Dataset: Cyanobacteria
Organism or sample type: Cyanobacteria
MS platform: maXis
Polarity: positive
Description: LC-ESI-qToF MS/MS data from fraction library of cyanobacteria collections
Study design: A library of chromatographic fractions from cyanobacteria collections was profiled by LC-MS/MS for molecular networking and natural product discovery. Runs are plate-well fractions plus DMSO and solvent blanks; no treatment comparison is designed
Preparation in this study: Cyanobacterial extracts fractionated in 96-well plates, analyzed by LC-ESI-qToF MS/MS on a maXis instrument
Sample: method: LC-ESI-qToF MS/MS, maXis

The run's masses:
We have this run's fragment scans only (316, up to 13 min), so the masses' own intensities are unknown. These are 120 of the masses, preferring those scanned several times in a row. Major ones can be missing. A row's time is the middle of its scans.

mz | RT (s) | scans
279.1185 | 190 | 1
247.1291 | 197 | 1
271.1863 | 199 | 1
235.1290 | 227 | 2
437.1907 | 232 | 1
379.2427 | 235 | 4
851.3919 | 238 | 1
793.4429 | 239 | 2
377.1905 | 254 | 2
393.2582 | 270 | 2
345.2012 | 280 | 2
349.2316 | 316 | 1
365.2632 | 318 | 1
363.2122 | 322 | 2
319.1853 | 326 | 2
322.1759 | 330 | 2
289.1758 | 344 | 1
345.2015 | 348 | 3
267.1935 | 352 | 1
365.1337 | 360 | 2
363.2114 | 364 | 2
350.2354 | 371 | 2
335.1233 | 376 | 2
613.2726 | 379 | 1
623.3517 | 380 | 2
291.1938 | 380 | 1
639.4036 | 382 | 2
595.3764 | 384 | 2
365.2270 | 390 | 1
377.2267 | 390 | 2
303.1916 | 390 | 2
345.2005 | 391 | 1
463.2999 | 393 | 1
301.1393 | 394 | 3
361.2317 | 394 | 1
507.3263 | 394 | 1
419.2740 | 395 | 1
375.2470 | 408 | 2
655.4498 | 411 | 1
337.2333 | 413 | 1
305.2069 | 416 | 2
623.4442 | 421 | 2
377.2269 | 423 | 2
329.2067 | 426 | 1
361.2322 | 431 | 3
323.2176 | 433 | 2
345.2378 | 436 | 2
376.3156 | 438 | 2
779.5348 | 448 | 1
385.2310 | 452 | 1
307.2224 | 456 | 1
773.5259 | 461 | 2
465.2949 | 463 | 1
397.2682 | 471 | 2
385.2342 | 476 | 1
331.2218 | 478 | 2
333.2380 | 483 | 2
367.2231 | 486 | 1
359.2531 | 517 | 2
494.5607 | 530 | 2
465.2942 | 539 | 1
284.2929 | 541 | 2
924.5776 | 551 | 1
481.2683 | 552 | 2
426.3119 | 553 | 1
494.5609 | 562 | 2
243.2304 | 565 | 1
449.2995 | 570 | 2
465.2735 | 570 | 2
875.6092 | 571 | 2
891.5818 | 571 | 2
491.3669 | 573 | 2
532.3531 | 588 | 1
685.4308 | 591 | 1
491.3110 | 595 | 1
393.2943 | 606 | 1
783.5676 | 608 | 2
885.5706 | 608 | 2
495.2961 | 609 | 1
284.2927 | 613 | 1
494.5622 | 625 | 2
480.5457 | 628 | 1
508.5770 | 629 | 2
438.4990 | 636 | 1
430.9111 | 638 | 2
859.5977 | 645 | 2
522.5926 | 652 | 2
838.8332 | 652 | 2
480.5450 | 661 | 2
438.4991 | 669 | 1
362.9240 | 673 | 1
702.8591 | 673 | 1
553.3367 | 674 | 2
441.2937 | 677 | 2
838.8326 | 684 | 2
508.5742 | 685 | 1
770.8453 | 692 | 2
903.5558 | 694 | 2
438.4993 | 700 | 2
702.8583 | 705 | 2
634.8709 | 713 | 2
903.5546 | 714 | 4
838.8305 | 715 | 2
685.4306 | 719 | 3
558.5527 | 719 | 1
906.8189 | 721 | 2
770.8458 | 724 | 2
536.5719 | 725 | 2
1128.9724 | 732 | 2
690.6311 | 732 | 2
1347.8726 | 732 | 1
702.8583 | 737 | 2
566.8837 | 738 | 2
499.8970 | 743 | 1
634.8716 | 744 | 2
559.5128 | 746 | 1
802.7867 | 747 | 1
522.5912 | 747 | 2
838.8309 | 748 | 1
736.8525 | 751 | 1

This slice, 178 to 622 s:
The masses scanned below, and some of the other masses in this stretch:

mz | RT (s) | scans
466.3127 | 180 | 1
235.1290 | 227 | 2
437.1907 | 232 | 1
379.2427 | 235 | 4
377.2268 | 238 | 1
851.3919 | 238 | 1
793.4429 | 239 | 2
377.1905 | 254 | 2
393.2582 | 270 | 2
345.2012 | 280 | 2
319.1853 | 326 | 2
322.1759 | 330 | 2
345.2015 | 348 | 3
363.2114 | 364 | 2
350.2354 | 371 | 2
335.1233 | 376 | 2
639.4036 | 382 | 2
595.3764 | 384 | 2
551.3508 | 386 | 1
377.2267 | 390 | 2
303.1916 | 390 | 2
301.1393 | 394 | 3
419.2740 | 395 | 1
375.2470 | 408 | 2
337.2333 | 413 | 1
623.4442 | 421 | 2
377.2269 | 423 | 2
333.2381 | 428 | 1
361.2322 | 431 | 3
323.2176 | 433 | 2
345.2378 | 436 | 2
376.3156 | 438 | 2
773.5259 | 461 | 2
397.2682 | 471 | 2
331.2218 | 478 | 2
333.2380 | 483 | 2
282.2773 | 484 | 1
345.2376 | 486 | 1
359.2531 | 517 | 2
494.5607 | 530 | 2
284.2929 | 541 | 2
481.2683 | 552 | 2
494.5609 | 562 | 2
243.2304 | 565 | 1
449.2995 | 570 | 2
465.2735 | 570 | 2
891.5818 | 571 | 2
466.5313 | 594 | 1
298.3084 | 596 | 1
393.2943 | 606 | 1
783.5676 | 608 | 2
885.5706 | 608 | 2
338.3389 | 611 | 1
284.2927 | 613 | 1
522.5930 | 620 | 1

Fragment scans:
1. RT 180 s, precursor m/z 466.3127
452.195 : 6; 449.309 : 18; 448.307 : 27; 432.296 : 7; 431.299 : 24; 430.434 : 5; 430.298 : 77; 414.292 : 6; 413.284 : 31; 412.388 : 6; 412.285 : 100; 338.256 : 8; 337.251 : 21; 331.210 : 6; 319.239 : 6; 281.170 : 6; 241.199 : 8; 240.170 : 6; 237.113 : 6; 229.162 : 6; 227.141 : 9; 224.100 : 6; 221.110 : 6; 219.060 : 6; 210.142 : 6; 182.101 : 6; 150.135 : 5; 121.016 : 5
Tentatively glycocholic acid, CC(CCC(=O)NCC(=O)O)C1CCC2C3C(O)CC4CC(O)CCC4(C)C3CC(O)C12C (C26H43NO6, [M+H]+). Class: Steroids and steroid derivatives.
Peak formulas, by exact mass: m/z 448.307 C26H42NO5+ (loss of H2O); m/z 430.298 C26H40NO4+ (loss of 2 H2O); m/z 412.285 C26H38NO3+ (loss of 3 H2O); m/z 337.251 C24H33O+; m/z 331.210 C17H31O6+ (loss of C9H13N); m/z 319.239 C24H31+; m/z 237.113 C13H17O4+; m/z 227.141 C16H19O+; m/z 182.101 C6H16NO5+
Structure candidates for C26H43NO6 [M+H]+, most likely first: 0.67 glycocholic acid, CC(CCC(=O)NCC(=O)O)C1CCC2C3C(O)CC4CC(O)CCC4(C)C3CC(O)C12C; 0.04 CC(CCC(=O)NCC(=O)O)C1CCC2C3(O)CCC4CC(O)CCC4(C)C3CC(O)C12C; 0.29 other

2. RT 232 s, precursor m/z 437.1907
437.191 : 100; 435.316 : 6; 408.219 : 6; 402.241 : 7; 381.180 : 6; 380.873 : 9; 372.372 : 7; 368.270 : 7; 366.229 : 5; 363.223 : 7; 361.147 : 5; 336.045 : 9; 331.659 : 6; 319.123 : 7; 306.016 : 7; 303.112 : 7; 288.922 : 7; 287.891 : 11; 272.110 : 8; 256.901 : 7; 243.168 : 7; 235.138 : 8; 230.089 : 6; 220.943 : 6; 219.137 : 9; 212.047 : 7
Ion formula probably C24H30NaO6+. This ion alone may not settle the call.

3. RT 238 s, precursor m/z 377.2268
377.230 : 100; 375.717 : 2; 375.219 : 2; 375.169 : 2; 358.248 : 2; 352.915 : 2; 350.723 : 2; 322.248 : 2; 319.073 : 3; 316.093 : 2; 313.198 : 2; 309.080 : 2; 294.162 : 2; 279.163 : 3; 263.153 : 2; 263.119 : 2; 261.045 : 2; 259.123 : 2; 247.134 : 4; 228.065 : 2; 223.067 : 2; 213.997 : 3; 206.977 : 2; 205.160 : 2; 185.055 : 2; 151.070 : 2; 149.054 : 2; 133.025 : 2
Ion formula probably C20H34NaO5+. This scan alone may not settle the call.

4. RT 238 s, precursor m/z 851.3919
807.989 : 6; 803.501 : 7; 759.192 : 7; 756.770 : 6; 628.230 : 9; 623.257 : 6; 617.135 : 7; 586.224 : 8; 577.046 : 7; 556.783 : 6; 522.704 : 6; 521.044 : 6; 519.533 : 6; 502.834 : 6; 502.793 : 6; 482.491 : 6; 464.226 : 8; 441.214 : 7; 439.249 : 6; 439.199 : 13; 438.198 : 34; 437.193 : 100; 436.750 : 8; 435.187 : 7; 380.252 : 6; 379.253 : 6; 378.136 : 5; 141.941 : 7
Ion formula probably C48H60NaO12+. This scan alone may not settle the call.

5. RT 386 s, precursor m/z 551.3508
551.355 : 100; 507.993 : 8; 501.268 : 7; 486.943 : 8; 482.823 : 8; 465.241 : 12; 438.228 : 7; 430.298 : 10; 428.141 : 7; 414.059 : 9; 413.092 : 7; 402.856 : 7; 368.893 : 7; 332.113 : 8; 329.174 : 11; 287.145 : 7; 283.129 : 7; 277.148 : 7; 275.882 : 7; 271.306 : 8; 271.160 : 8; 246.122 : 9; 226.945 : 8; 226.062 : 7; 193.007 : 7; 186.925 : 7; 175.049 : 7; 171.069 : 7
Ion formula probably C29H52NaO8+. This ion alone may not settle the call.

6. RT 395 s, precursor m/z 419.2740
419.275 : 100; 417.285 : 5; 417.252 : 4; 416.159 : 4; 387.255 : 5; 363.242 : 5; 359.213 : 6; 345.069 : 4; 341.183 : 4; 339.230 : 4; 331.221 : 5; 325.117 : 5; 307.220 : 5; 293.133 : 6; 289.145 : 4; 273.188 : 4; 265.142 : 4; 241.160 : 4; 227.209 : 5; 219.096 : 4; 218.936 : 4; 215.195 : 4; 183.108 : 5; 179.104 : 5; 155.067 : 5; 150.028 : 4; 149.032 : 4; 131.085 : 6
Ion formula probably C23H40NaO5+. This ion alone may not settle the call.

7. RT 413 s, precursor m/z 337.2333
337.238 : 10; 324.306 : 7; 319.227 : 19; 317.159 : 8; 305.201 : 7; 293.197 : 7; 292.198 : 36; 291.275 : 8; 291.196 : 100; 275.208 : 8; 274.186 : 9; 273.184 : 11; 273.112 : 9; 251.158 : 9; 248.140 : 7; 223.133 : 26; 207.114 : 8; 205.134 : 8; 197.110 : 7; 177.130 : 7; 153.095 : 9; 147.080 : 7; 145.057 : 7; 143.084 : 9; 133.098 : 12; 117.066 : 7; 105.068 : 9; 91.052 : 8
Ion formula probably C18H34NaO4+. This scan alone may not settle the call.
Peak formulas, by exact mass: m/z 337.238 precursor; m/z 319.227 C18H32NaO3+ (loss of H2O); m/z 291.196 C16H28NaO3+ (loss of C2H6O); m/z 147.080 C10H11O+

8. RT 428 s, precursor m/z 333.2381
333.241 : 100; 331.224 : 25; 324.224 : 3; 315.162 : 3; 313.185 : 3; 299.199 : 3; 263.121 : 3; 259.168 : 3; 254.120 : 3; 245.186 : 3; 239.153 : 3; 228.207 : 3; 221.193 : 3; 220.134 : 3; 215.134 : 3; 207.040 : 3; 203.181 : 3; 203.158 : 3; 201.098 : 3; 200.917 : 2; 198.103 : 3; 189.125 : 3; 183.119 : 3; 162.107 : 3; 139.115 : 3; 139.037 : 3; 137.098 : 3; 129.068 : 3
Ion formula probably C16H33N2O5+.

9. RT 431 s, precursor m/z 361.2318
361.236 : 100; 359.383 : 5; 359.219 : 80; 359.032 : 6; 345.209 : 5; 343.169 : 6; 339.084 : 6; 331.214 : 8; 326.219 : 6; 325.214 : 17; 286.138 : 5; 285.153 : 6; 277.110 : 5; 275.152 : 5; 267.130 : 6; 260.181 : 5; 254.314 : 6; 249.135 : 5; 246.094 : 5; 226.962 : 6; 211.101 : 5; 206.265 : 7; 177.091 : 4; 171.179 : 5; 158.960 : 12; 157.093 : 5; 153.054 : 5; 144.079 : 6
Ion formula probably C20H34NaO4+. This scan alone may not settle the call.

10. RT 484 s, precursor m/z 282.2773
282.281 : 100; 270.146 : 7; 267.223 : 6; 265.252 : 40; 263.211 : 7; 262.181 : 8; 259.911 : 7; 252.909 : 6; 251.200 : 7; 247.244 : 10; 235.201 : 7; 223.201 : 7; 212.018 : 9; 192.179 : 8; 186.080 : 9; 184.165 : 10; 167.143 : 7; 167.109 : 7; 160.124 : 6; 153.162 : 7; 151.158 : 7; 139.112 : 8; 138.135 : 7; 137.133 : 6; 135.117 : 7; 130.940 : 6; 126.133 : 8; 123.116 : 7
Ion formula probably C18H36NO+.

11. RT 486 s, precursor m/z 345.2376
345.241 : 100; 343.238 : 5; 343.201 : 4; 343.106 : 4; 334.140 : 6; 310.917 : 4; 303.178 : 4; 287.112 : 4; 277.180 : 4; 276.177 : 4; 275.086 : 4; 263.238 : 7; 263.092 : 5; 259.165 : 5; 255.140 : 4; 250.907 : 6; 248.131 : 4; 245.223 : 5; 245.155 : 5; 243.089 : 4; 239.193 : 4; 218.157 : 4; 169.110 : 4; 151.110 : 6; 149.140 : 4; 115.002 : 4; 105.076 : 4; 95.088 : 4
Ion formula probably C20H34NaO3+. This ion alone may not settle the call.

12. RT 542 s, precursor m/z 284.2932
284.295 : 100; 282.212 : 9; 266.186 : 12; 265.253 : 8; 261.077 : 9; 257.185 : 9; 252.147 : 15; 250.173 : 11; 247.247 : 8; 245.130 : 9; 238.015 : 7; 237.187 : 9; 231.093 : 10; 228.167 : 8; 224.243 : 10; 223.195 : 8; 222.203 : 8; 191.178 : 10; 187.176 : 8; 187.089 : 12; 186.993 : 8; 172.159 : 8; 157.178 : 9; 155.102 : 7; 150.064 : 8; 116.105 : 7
Ion formula probably C18H38NO+. This scan alone may not settle the call.

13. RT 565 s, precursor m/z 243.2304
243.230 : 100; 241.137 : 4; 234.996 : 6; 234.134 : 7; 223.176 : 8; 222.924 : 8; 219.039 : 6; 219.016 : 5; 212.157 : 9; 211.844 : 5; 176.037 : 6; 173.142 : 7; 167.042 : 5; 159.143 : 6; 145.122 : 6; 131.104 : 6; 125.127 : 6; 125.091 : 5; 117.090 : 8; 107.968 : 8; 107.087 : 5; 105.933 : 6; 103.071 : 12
Ion formula probably C15H31O2+. This scan alone may not settle the call.

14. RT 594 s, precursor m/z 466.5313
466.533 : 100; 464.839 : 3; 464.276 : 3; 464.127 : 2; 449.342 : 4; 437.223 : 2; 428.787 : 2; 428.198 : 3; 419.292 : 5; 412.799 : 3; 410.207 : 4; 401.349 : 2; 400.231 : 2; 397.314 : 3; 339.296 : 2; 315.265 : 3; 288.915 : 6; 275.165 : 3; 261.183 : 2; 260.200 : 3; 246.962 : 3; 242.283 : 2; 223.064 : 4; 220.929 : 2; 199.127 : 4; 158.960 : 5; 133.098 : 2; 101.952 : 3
Ion formula probably C32H68N+. This scan alone may not settle the call.

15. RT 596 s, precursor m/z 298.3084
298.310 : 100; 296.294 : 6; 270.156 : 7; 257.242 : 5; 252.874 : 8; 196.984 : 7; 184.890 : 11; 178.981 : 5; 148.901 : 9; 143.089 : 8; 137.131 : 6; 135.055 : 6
Ion formula probably C19H40NO+. This scan alone may not settle the call.

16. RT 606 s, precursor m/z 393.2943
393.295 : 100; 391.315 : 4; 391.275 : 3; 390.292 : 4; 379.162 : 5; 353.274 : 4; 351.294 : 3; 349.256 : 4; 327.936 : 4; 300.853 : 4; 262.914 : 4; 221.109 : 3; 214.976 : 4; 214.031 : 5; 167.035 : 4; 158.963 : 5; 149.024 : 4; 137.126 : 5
Ion formula probably C22H42NaO4+. This scan alone may not settle the call.

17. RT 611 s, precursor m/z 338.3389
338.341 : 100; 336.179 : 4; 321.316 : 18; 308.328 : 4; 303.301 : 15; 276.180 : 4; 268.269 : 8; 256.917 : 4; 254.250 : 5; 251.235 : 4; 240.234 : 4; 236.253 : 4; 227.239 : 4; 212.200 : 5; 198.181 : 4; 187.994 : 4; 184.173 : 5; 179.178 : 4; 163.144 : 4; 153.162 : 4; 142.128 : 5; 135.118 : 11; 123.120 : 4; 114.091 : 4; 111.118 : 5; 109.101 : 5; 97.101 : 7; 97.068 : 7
Probably FA 22:1 amide, C22H43NO, as [M+H]+.
Peak formulas, by exact mass: m/z 338.341 precursor; m/z 321.316 C22H41O+ (loss of NH3); m/z 308.328 C21H42N+ (loss of CH2O); m/z 303.301 C22H39+ (loss of H2O + NH3); m/z 254.250 C16H32NO+ (loss of C6H12); m/z 251.235 C17H31O+ (loss of C5H13N); m/z 240.234 C15H30NO+ (loss of C7H14); m/z 227.239 C15H31O+ (loss of C7H13N); m/z 212.200 C13H26NO+ (loss of C9H18); m/z 179.178 C13H23+ (loss of C9H21NO); m/z 153.162 C11H21+ (loss of C11H23NO); m/z 135.118 C10H15+; m/z 114.091 C6H12NO+; m/z 111.118 C8H15+; m/z 109.101 C8H13+; m/z 97.101 C7H13+

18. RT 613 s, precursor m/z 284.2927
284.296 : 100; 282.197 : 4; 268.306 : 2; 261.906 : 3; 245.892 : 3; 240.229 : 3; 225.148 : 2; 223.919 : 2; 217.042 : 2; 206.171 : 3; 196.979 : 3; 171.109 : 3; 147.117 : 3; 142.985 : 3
Ion formula probably C18H38NO+. This scan alone may not settle the call.

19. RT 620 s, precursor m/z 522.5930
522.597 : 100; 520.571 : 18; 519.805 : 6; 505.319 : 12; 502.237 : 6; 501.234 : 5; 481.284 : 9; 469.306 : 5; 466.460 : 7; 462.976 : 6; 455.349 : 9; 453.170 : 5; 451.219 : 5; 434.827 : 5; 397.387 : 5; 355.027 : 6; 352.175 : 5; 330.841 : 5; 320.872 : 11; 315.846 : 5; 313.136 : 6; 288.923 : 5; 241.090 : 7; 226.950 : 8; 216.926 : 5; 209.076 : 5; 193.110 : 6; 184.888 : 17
Ion formula probably C36H76N+. This scan alone may not settle the call.

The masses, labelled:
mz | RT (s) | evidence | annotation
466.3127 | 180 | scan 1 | tentatively glycocholic acid, C26H43NO6 [M+H]+
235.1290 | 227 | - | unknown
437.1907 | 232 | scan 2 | tentatively C24H30NaO6+
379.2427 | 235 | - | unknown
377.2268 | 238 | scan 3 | tentatively C20H34NaO5+
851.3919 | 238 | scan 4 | tentatively C48H60NaO12+
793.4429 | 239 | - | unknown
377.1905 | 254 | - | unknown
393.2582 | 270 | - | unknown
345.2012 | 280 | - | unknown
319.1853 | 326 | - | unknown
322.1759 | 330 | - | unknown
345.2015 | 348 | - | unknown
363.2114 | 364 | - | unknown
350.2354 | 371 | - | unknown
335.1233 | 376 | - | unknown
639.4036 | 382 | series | probably an ethoxylated polymer, one of a series 44.026 Da apart in neutral mass
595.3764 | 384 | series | probably an ethoxylated polymer, one of a series 44.026 Da apart in neutral mass
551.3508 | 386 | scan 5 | tentatively C29H52NaO8+, in a PEG-type series, so probably a contaminant
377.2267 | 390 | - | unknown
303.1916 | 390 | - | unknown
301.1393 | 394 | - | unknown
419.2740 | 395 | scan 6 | tentatively C23H40NaO5+, in a PEG-type series, so probably a contaminant
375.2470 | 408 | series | probably an ethoxylated polymer, one of a series 44.026 Da apart in neutral mass
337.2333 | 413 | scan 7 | tentatively C18H34NaO4+
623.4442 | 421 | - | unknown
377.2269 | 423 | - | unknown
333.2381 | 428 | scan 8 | tentatively C16H33N2O5+
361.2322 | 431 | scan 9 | tentatively C20H34NaO4+
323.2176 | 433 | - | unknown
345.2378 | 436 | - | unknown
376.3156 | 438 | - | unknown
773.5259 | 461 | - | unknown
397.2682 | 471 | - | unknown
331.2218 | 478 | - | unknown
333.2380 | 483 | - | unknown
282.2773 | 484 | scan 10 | tentatively C18H36NO+
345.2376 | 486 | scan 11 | tentatively C20H34NaO3+
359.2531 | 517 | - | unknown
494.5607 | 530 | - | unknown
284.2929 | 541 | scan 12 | tentatively C18H38NO+
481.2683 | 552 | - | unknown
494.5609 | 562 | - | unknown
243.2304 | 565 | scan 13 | tentatively C15H31O2+
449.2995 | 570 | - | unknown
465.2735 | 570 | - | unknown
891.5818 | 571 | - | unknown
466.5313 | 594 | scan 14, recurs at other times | tentatively C32H68N+ (perhaps background, or a peak's tail)
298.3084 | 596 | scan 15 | tentatively C19H40NO+
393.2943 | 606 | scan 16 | tentatively C22H42NaO4+
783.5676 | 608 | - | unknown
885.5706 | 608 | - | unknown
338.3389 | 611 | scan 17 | likely FA 22:1 amide, C22H43NO [M+H]+, usually a lab contaminant
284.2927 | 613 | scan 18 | tentatively C18H38NO+
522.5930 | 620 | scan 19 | tentatively C36H76N+